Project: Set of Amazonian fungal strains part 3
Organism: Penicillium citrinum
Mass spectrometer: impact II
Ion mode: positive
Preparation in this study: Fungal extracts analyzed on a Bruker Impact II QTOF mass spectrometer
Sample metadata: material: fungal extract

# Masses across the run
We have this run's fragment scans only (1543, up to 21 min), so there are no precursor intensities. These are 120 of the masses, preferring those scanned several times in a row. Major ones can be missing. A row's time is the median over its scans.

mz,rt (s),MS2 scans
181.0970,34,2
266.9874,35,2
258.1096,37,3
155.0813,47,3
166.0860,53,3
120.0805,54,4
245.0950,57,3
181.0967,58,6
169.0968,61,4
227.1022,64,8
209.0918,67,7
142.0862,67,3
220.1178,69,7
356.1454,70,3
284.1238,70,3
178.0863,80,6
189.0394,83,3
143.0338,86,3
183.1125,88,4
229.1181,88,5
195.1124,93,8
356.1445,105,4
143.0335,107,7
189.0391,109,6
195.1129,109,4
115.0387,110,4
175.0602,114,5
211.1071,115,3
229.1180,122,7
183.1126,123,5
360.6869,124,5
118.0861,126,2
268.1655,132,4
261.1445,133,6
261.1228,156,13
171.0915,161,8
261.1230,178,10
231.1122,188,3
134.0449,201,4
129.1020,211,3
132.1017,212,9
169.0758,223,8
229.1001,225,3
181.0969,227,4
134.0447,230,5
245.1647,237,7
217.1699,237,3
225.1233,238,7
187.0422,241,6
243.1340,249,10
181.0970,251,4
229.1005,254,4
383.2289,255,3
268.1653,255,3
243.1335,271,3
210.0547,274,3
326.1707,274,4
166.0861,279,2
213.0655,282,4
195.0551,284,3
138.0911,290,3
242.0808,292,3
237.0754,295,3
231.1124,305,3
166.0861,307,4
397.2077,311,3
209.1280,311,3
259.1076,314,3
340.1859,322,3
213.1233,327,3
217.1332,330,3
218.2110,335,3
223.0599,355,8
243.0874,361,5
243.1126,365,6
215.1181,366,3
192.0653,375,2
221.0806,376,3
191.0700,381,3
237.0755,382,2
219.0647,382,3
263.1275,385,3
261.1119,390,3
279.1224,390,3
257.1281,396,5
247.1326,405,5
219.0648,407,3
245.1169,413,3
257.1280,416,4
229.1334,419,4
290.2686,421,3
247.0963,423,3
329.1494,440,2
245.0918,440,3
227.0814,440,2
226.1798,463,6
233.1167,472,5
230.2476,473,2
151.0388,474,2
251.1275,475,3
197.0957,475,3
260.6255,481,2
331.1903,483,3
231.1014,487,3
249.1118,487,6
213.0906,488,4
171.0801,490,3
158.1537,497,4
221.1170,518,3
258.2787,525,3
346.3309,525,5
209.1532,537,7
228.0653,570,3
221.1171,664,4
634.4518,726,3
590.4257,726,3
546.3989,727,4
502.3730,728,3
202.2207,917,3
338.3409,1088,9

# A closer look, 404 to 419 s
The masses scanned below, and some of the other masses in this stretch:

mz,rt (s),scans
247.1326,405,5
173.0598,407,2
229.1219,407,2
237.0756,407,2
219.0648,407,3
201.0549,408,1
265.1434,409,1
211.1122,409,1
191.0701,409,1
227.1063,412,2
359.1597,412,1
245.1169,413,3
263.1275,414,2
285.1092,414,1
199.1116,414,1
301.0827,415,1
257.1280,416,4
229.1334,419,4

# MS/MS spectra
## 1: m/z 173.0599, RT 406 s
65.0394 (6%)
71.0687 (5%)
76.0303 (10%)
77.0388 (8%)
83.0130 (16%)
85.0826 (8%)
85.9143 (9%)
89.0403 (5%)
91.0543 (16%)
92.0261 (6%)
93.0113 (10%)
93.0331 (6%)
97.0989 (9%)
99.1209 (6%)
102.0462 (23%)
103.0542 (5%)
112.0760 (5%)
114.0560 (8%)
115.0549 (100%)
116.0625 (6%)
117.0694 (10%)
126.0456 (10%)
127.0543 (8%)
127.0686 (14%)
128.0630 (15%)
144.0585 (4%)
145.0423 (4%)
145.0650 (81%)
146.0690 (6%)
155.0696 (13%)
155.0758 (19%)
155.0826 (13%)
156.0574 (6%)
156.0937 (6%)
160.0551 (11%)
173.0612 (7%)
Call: Likely formula C11H8O2 ([M+H]+, ion C11H9O2+).
Assigned peaks: 173.0612 = precursor; 145.0650 = C10H9O+ (loss of CO); 128.0630 = C10H8+•; 127.0543 = C10H7+ (loss of CH2O2); 126.0456 = C10H6+•; 117.0694 = C9H9+ (loss of C2O2); 115.0549 = C9H7+ (loss of C2H2O2); 103.0542 = C8H7+ (loss of C3H2O2); 102.0462 = C8H6+•; 93.0331 = C6H5O+ (loss of C5H4O); 91.0543 = C7H7+ (loss of C4H2O2); 83.0130 = C4H3O2+ (loss of C7H6); 77.0388 = C6H5+ (loss of C5H4O2); 76.0303 = C6H4+•; 65.0394 = C5H5+

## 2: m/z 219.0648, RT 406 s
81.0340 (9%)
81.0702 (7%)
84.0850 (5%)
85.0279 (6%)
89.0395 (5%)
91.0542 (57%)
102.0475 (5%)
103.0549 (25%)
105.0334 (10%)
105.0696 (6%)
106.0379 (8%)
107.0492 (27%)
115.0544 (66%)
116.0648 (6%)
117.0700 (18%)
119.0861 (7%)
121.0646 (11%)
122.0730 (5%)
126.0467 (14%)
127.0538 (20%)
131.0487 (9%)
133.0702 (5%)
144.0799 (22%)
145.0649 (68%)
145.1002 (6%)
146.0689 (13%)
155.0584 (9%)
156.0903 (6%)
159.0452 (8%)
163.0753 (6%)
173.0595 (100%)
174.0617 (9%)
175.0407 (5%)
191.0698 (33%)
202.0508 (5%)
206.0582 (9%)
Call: Likely formula C12H10O4 ([M+H]+, ion C12H11O4+).
Assigned peaks: 191.0698 = C11H11O3+ (loss of CO); 173.0595 = C11H9O2+ (loss of CH2O2); 163.0753 = C10H11O2+ (loss of C2O2); 159.0452 = C10H7O2+ (loss of C2H4O2); 145.0649 = C10H9O+ (loss of C2H2O3); 131.0487 = C9H7O+ (loss of C3H4O3); 127.0538 = C10H7+ (loss of C2H4O4); 126.0467 = C10H6+•; 121.0646 = C8H9O+ (loss of C4H2O3); 119.0861 = C9H11+ (loss of C3O4); 117.0700 = C9H9+; 115.0544 = C9H7+; 107.0492 = C7H7O+; 105.0696 = C8H9+; 105.0334 = C7H5O+; 103.0549 = C8H7+; 91.0542 = C7H7+; 89.0395 = C7H5+; 85.0279 = C4H5O2+; 81.0340 = C5H5O+
Structure candidates for C12H10O4 [M+H]+, most likely first: Acifran, CC1(c2ccccc2)OC(C(=O)O)=CC1=O 10%; not listed 90%

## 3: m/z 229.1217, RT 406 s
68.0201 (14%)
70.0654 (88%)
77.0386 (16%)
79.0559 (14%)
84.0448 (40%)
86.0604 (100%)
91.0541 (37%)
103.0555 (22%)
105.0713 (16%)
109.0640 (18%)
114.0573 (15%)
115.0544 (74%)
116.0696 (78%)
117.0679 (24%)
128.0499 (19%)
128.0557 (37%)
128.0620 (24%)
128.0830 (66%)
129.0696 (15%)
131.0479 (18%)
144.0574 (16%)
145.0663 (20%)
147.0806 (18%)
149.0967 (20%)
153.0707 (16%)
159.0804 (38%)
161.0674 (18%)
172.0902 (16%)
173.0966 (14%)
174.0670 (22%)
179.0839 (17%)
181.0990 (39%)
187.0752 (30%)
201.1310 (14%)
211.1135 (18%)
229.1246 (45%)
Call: Losses from the precursor: C3H6 to 187.0752. Small ions: 149.0967 C10H13O+, 129.0696 C10H9+, 115.0544 C9H7+, 91.0541 C7H7+, 77.0386 C6H5+, 70.0654 C4H8N+.

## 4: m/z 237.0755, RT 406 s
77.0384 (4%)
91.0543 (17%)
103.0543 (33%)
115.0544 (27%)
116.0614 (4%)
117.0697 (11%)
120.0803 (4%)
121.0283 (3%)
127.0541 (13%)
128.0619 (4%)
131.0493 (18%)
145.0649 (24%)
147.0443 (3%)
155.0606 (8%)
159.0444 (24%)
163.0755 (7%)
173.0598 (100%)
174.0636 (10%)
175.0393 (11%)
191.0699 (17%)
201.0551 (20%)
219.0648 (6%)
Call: Likely formula C12H12O5 ([M+H]+, ion C12H13O5+).
Assigned peaks: 219.0648 = C12H11O4+ (loss of H2O); 201.0551 = C12H9O3+ (loss of 2 H2O); 191.0699 = C11H11O3+ (loss of CH2O2); 175.0393 = C10H7O3+ (loss of C2H6O2); 173.0598 = C11H9O2+ (loss of CH2O2 + H2O); 163.0755 = C10H11O2+ (loss of C2H2O3); 159.0444 = C10H7O2+ (loss of C2H6O3); 145.0649 = C10H9O+ (loss of C2H4O4); 131.0493 = C9H7O+; 127.0541 = C10H7+; 117.0697 = C9H9+; 115.0544 = C9H7+; 103.0543 = C8H7+; 91.0543 = C7H7+

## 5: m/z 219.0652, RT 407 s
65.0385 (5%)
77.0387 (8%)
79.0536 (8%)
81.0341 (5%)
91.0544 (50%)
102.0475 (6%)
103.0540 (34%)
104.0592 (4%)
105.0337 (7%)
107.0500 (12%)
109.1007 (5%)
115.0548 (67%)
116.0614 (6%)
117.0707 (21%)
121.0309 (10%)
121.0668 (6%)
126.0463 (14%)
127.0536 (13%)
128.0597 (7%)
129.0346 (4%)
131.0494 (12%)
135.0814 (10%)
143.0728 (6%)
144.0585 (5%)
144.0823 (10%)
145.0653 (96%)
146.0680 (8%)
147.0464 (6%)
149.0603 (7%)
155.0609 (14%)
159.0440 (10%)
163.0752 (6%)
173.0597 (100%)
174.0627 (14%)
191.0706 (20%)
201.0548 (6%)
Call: Elutes with scan 4, and the two masses fit one molecule, C12H12O5, as [M+H]+ there and [M+H-H2O]+ here. That would make the ion C12H11O4+.
Assigned peaks: 201.0548 = C12H9O3+ (loss of H2O); 191.0706 = C11H11O3+ (loss of CO); 173.0597 = C11H9O2+ (loss of CH2O2); 163.0752 = C10H11O2+ (loss of C2O2); 159.0440 = C10H7O2+ (loss of C2H4O2); 145.0653 = C10H9O+ (loss of C2H2O3); 135.0814 = C9H11O+ (loss of C3O3); 131.0494 = C9H7O+ (loss of C3H4O3); 129.0346 = C9H5O+ (loss of C3H6O3); 127.0536 = C10H7+ (loss of C2H4O4); 126.0463 = C10H6+•; 117.0707 = C9H9+; 115.0548 = C9H7+; 107.0500 = C7H7O+; 105.0337 = C7H5O+; 103.0540 = C8H7+; 91.0544 = C7H7+; 79.0536 = C6H7+; 77.0387 = C6H5+; 65.0385 = C5H5+

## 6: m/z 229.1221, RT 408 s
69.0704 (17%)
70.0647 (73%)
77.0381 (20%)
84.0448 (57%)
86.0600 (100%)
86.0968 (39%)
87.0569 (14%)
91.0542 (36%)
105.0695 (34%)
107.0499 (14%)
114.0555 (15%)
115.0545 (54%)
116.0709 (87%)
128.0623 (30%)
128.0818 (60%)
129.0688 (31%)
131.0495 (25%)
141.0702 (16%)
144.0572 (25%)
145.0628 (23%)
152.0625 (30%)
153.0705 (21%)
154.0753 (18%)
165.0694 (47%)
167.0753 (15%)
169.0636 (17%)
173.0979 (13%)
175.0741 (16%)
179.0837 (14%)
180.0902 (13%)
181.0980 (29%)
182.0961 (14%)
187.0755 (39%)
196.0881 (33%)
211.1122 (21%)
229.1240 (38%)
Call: Losses from the precursor: H2O to 211.1122, C3H6 to 187.0755. Small ions: 141.0702 C11H9+, 115.0545 C9H7+, 107.0499 C7H7O+, 105.0695 C8H9+, 91.0542 C7H7+, 86.0968 C5H12N+, 77.0381 C6H5+, 70.0647 C4H8N+, 69.0704 C5H9+.

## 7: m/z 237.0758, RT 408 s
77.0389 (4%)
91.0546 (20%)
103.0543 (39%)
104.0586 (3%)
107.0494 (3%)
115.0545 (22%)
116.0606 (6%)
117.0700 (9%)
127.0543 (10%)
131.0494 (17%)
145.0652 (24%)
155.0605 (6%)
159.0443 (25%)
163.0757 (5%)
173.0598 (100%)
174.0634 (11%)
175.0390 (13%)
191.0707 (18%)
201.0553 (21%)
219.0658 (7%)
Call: Likely formula C12H12O5 ([M+H]+, ion C12H13O5+).
Assigned peaks: 219.0658 = C12H11O4+ (loss of H2O); 201.0553 = C12H9O3+ (loss of 2 H2O); 191.0707 = C11H11O3+ (loss of CH2O2); 175.0390 = C10H7O3+ (loss of C2H6O2); 173.0598 = C11H9O2+ (loss of CH2O2 + H2O); 163.0757 = C10H11O2+ (loss of C2H2O3); 159.0443 = C10H7O2+ (loss of C2H6O3); 145.0652 = C10H9O+ (loss of C2H4O4); 131.0494 = C9H7O+; 127.0543 = C10H7+; 117.0700 = C9H9+; 115.0545 = C9H7+; 103.0543 = C8H7+; 91.0546 = C7H7+; 77.0389 = C6H5+

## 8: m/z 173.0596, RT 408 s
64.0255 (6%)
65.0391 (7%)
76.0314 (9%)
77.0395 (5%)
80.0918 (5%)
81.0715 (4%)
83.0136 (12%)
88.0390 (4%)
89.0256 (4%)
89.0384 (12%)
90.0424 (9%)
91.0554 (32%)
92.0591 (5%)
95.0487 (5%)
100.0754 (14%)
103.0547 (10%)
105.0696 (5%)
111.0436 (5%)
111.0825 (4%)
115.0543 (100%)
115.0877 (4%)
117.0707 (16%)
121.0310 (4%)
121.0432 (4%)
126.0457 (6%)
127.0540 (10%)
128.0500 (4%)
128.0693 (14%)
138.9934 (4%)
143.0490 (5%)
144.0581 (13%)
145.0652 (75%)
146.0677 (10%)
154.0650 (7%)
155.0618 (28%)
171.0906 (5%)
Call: The ion is C11H9O2+. May be an in-source fragment.
Assigned peaks: 145.0652 = C10H9O+ (loss of CO); 144.0581 = C10H8O+•; 143.0490 = C10H7O+ (loss of CH2O); 127.0540 = C10H7+ (loss of CH2O2); 117.0707 = C9H9+ (loss of C2O2); 115.0543 = C9H7+ (loss of C2H2O2); 103.0547 = C8H7+ (loss of C3H2O2); 89.0384 = C7H5+ (loss of C4H4O2); 83.0136 = C4H3O2+ (loss of C7H6); 77.0395 = C6H5+ (loss of C5H4O2); 65.0391 = C5H5+

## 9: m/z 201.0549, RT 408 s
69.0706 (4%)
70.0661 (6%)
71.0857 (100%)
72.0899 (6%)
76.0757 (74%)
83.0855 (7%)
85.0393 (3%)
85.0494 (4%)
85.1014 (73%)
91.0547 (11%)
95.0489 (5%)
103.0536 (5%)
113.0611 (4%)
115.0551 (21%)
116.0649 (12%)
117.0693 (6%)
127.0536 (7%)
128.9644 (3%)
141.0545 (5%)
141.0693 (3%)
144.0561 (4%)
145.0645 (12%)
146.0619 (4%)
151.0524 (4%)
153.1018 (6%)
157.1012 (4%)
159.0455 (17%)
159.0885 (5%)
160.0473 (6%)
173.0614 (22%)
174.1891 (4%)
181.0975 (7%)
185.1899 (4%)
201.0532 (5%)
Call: Comes out with scan 2, and the two masses fit one molecule, C12H10O4, as [M+H]+ there and [M+H-H2O]+ here. So this ion is probably C12H9O3+.

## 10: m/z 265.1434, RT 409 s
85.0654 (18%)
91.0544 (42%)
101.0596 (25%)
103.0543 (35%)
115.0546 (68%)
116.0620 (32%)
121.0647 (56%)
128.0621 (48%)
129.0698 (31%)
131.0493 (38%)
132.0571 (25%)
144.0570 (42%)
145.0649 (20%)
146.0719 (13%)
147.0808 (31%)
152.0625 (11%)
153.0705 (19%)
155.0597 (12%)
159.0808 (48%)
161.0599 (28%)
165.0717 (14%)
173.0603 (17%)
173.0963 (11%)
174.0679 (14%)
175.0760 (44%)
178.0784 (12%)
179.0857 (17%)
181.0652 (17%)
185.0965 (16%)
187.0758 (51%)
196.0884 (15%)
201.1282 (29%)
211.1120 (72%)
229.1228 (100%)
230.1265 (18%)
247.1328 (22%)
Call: Likely formula C15H20O4 ([M+H]+, ion C15H21O4+).
Assigned peaks: 247.1328 = C15H19O3+ (loss of H2O); 229.1228 = C15H17O2+ (loss of 2 H2O); 211.1120 = C15H15O+ (loss of 3 H2O); 201.1282 = C14H17O+ (loss of CH2O2 + H2O); 196.0884 = C14H12O+•; 187.0758 = C12H11O2+; 185.0965 = C13H13O+; 181.0652 = C13H9O+; 179.0857 = C14H11+; 178.0784 = C14H10+•; 175.0760 = C11H11O2+ (loss of C4H10O2); 174.0679 = C11H10O2+•; 173.0963 = C12H13O+ (loss of C3H8O3); 161.0599 = C10H9O2+; 159.0808 = C11H11O+; 153.0705 = C12H9+; 152.0625 = C12H8+•; 147.0808 = C10H11O+; 146.0719 = C10H10O+•; 145.0649 = C10H9O+; 144.0570 = C10H8O+•; 132.0571 = C9H8O+•; 131.0493 = C9H7O+; 129.0698 = C10H9+; 128.0621 = C10H8+•; 121.0647 = C8H9O+; 116.0620 = C9H8+•; 115.0546 = C9H7+; 103.0543 = C8H7+; 101.0596 = C5H9O2+; 91.0544 = C7H7+; 85.0654 = C5H9O+
Structure candidates for C15H20O4 [M+H]+, most likely first: Penicimarin B, COc1cccc2c1C(=O)OC(CCCC(C)O)C2 39%; not listed 61%

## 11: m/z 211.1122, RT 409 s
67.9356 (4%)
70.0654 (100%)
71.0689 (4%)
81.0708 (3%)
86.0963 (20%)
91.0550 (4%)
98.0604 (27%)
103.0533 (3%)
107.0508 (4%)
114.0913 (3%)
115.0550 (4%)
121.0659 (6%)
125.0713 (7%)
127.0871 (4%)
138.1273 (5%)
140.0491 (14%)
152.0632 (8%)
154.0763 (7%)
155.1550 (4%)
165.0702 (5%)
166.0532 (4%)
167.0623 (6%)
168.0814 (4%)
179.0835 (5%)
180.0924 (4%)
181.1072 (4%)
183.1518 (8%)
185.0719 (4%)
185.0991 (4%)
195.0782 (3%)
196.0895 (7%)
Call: Small ions: 121.0659 C8H9O+, 86.0963 C5H12N+.

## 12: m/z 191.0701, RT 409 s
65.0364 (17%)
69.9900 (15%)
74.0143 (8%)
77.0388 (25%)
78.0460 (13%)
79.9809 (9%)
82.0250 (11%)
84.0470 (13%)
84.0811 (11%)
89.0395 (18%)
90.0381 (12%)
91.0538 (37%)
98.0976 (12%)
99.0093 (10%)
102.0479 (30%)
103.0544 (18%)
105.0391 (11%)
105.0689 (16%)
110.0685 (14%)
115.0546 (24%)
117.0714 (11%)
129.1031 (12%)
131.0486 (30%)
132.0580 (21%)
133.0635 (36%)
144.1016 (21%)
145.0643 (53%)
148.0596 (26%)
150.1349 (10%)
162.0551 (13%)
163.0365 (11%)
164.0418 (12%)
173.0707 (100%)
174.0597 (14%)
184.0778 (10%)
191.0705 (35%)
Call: Losses from the precursor: CH2O2 to 145.0643, C2H4O2 to 131.0486, C2H2O3 to 117.0714. Small ions: 115.0546 C9H7+, 103.0544 C8H7+, 91.0538 C7H7+, 89.0395 C7H5+, 84.0811 C5H10N+, 77.0388 C6H5+.

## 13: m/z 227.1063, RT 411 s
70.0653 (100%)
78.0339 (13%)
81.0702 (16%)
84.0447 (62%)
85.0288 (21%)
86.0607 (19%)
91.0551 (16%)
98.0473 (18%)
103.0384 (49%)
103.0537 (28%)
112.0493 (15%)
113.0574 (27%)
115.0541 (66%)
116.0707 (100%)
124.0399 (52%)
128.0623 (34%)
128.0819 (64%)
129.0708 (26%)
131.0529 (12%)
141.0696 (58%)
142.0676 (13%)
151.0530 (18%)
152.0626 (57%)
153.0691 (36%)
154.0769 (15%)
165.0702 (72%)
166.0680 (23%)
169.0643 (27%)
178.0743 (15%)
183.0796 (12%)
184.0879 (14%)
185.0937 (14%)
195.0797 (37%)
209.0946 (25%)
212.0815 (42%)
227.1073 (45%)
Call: Losses from the precursor: CH4O to 195.0797. Small ions: 141.0696 C11H9+, 129.0708 C10H9+, 115.0541 C9H7+, 103.0537 C8H7+, 91.0551 C7H7+, 85.0288 C4H5O2+, 81.0702 C6H9+, 78.0339 C5H4N+, 70.0653 C4H8N+.

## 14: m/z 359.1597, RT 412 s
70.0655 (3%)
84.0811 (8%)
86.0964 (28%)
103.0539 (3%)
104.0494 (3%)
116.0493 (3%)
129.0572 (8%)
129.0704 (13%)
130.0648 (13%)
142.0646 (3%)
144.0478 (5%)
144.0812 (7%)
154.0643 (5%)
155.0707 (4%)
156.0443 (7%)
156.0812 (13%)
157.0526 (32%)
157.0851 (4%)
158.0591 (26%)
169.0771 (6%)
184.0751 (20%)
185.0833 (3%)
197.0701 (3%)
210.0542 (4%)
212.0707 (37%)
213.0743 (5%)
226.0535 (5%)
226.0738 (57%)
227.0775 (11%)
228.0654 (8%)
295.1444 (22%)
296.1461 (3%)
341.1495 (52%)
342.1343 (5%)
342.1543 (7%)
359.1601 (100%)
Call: C19H23N2O5+ fits the precursor's mass; [M+H]+ of C19H22N2O5. Structure not assigned.
Assigned peaks: 359.1601 = precursor; 342.1343 = C19H20NO5+ (loss of NH3); 341.1495 = C19H21N2O4+ (loss of H2O); 295.1444 = C18H19N2O2+ (loss of CH2O2 + H2O); 228.0654 = C13H10NO3+; 226.0738 = C13H10N2O2+•; 212.0707 = C13H10NO2+; 210.0542 = C13H8NO2+; 197.0701 = C12H9N2O+; 184.0751 = C12H10NO+; 169.0771 = C11H9N2+; 157.0526 = C10H7NO+•; 156.0812 = C11H10N+; 156.0443 = C10H6NO+; 155.0707 = C8H11O3+; 154.0643 = C11H8N+; 144.0812 = C10H10N+; 142.0646 = C10H8N+; 130.0648 = C9H8N+; 129.0704 = C10H9+; 129.0572 = C9H7N+•; 116.0493 = C8H6N+; 104.0494 = C7H6N+; 103.0539 = C8H7+; 86.0964 = C5H12N+; 84.0811 = C5H10N+; 70.0655 = C4H8N+

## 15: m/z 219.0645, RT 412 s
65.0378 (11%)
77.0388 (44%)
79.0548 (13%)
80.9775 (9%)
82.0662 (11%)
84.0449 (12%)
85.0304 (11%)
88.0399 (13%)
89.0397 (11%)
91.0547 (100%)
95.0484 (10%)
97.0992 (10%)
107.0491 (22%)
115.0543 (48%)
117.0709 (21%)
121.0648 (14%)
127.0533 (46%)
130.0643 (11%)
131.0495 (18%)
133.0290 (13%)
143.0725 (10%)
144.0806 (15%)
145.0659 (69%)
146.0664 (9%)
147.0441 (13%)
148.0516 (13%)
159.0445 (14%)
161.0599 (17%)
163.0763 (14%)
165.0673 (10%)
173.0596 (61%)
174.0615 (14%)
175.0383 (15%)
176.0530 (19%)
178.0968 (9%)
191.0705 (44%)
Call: Elutes with scan 4, and the two masses fit one molecule, C12H12O5, as [M+H]+ there and [M+H-H2O]+ here. So this ion is probably C12H11O4+.
Assigned peaks: 191.0705 = C11H11O3+ (loss of CO); 175.0383 = C10H7O3+ (loss of C2H4O); 173.0596 = C11H9O2+ (loss of CH2O2); 163.0763 = C10H11O2+ (loss of C2O2); 161.0599 = C10H9O2+ (loss of C2H2O2); 159.0445 = C10H7O2+ (loss of C2H4O2); 148.0516 = C9H8O2+•; 147.0441 = C9H7O2+ (loss of C3H4O2); 145.0659 = C10H9O+ (loss of C2H2O3); 133.0290 = C8H5O2+ (loss of C4H6O2); 131.0495 = C9H7O+ (loss of C3H4O3); 127.0533 = C10H7+ (loss of C2H4O4); 121.0648 = C8H9O+ (loss of C4H2O3); 117.0709 = C9H9+; 115.0543 = C9H7+; 107.0491 = C7H7O+; 95.0484 = C6H7O+; 91.0547 = C7H7+; 79.0548 = C6H7+; 77.0388 = C6H5+; 65.0378 = C5H5+

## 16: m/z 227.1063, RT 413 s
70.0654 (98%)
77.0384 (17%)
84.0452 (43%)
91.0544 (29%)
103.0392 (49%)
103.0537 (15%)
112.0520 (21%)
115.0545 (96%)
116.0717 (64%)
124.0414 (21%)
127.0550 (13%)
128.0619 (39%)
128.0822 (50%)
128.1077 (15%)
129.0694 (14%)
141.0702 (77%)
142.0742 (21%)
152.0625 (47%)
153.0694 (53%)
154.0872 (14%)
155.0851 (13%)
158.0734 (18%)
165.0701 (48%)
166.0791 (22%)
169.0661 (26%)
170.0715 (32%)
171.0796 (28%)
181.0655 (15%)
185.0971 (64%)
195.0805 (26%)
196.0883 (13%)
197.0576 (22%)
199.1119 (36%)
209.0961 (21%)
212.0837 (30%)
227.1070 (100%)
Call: Losses from the precursor: H2O to 209.0961, CO to 199.1119, CH4O to 195.0805, C2H2O to 185.0971. Small ions: 155.0851 C12H11+, 141.0702 C11H9+, 129.0694 C10H9+, 127.0550 C10H7+, 115.0545 C9H7+, 103.0537 C8H7+, 91.0544 C7H7+, 77.0384 C6H5+, 70.0654 C4H8N+.

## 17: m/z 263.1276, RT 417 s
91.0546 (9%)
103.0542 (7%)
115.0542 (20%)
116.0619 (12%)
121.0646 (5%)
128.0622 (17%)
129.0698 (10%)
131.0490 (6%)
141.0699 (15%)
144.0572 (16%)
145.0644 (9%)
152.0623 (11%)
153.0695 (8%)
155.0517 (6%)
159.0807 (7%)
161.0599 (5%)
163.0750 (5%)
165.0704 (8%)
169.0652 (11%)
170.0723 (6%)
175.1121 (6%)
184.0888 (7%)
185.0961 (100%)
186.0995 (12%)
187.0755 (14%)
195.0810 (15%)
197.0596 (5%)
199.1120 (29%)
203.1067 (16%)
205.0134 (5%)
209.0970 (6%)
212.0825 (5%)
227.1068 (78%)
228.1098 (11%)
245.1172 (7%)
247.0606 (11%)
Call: [M+H]+ of C15H18O4; a weak lead is 8-methoxy-3-(4-oxopentyl) isochroman-1-one, COc1cccc2c1C(=O)OC(CCCC(C)=O)C2 or something close to it.
Assigned peaks: 245.1172 = C15H17O3+ (loss of H2O); 227.1068 = C15H15O2+ (loss of 2 H2O); 209.0970 = C15H13O+ (loss of 3 H2O); 203.1067 = C13H15O2+ (loss of C2H4O2); 199.1120 = C14H15O+ (loss of CH2O2 + H2O); 197.0596 = C13H9O2+; 195.0810 = C14H11O+; 187.0755 = C12H11O2+ (loss of C3H8O2); 185.0961 = C13H13O+ (loss of C2H6O3); 175.1121 = C12H15O+ (loss of C3H4O3); 169.0652 = C12H9O+; 165.0704 = C13H9+; 163.0750 = C10H11O2+; 161.0599 = C10H9O2+; 159.0807 = C11H11O+; 153.0695 = C12H9+; 152.0623 = C12H8+•; 145.0644 = C10H9O+; 144.0572 = C10H8O+•; 141.0699 = C11H9+; 131.0490 = C9H7O+; 129.0698 = C10H9+; 128.0622 = C10H8+•; 121.0646 = C8H9O+; 116.0619 = C9H8+•; 115.0542 = C9H7+; 103.0542 = C8H7+; 91.0546 = C7H7+
Structure candidates for C15H18O4 [M+H]+, most likely first: 8-methoxy-3-(4-oxopentyl) isochroman-1-one, COc1cccc2c1C(=O)OC(CCCC(C)=O)C2 32%; not listed 68%

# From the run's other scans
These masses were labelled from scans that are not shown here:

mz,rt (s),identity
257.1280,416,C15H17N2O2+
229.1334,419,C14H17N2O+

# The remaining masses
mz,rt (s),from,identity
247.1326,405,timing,probably [M+H-H2O]+ of the molecule that gives 265.1434 (C15H20O4)
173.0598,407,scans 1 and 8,probably C11H8O2 [M+H]+
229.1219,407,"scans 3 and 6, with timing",probably [M+H-2H2O]+ of the molecule that gives 265.1434 (C15H20O4)
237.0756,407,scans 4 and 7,probably C12H12O5 [M+H]+
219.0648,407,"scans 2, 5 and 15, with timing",probably [M+H-H2O]+ of the molecule that gives 237.0756 (C12H12O5)
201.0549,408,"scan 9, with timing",probably [M+H-2H2O]+ of the molecule that gives 237.0756 (C12H12O5)
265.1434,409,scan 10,probably C15H20O4 [M+H]+
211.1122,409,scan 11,unknown
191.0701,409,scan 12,unknown
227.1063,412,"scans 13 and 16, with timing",probably [M+H-2H2O]+ of the molecule that gives 263.1275 (tentatively 8-methoxy-3-(4-oxopentyl) isochroman-1-one or an isomer)
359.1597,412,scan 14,probably C19H22N2O5 [M+H]+
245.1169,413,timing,probably [M+H-H2O]+ of the molecule that gives 263.1275 (tentatively 8-methoxy-3-(4-oxopentyl) isochroman-1-one or an isomer)
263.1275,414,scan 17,"tentatively 8-methoxy-3-(4-oxopentyl) isochroman-1-one or an isomer, C15H18O4 [M+H]+"
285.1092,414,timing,probably [M+Na]+ of the molecule that gives 263.1275 (tentatively 8-methoxy-3-(4-oxopentyl) isochroman-1-one or an isomer)
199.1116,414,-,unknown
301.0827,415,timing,probably [M+K]+ of the molecule that gives 263.1275 (tentatively 8-methoxy-3-(4-oxopentyl) isochroman-1-one or an isomer)

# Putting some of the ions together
- At 407 s, 3 masses probably come from one molecule, C12H12O5: 237.0756 [M+H]+, 219.0648 [M+H-H2O]+ and 201.0549 [M+H-2H2O]+.
- At 409 s, 3 masses probably come from one molecule, C15H20O4: 265.1434 [M+H]+, 247.1326 [M+H-H2O]+ and 229.1219 [M+H-2H2O]+.
- At 414 s, 5 masses probably come from one molecule, tentatively 8-methoxy-3-(4-oxopentyl) isochroman-1-one or an isomer (C15H18O4): 263.1275 [M+H]+, 285.1092 [M+Na]+, 301.0827 [M+K]+, 245.1169 [M+H-H2O]+ and 227.1063 [M+H-2H2O]+.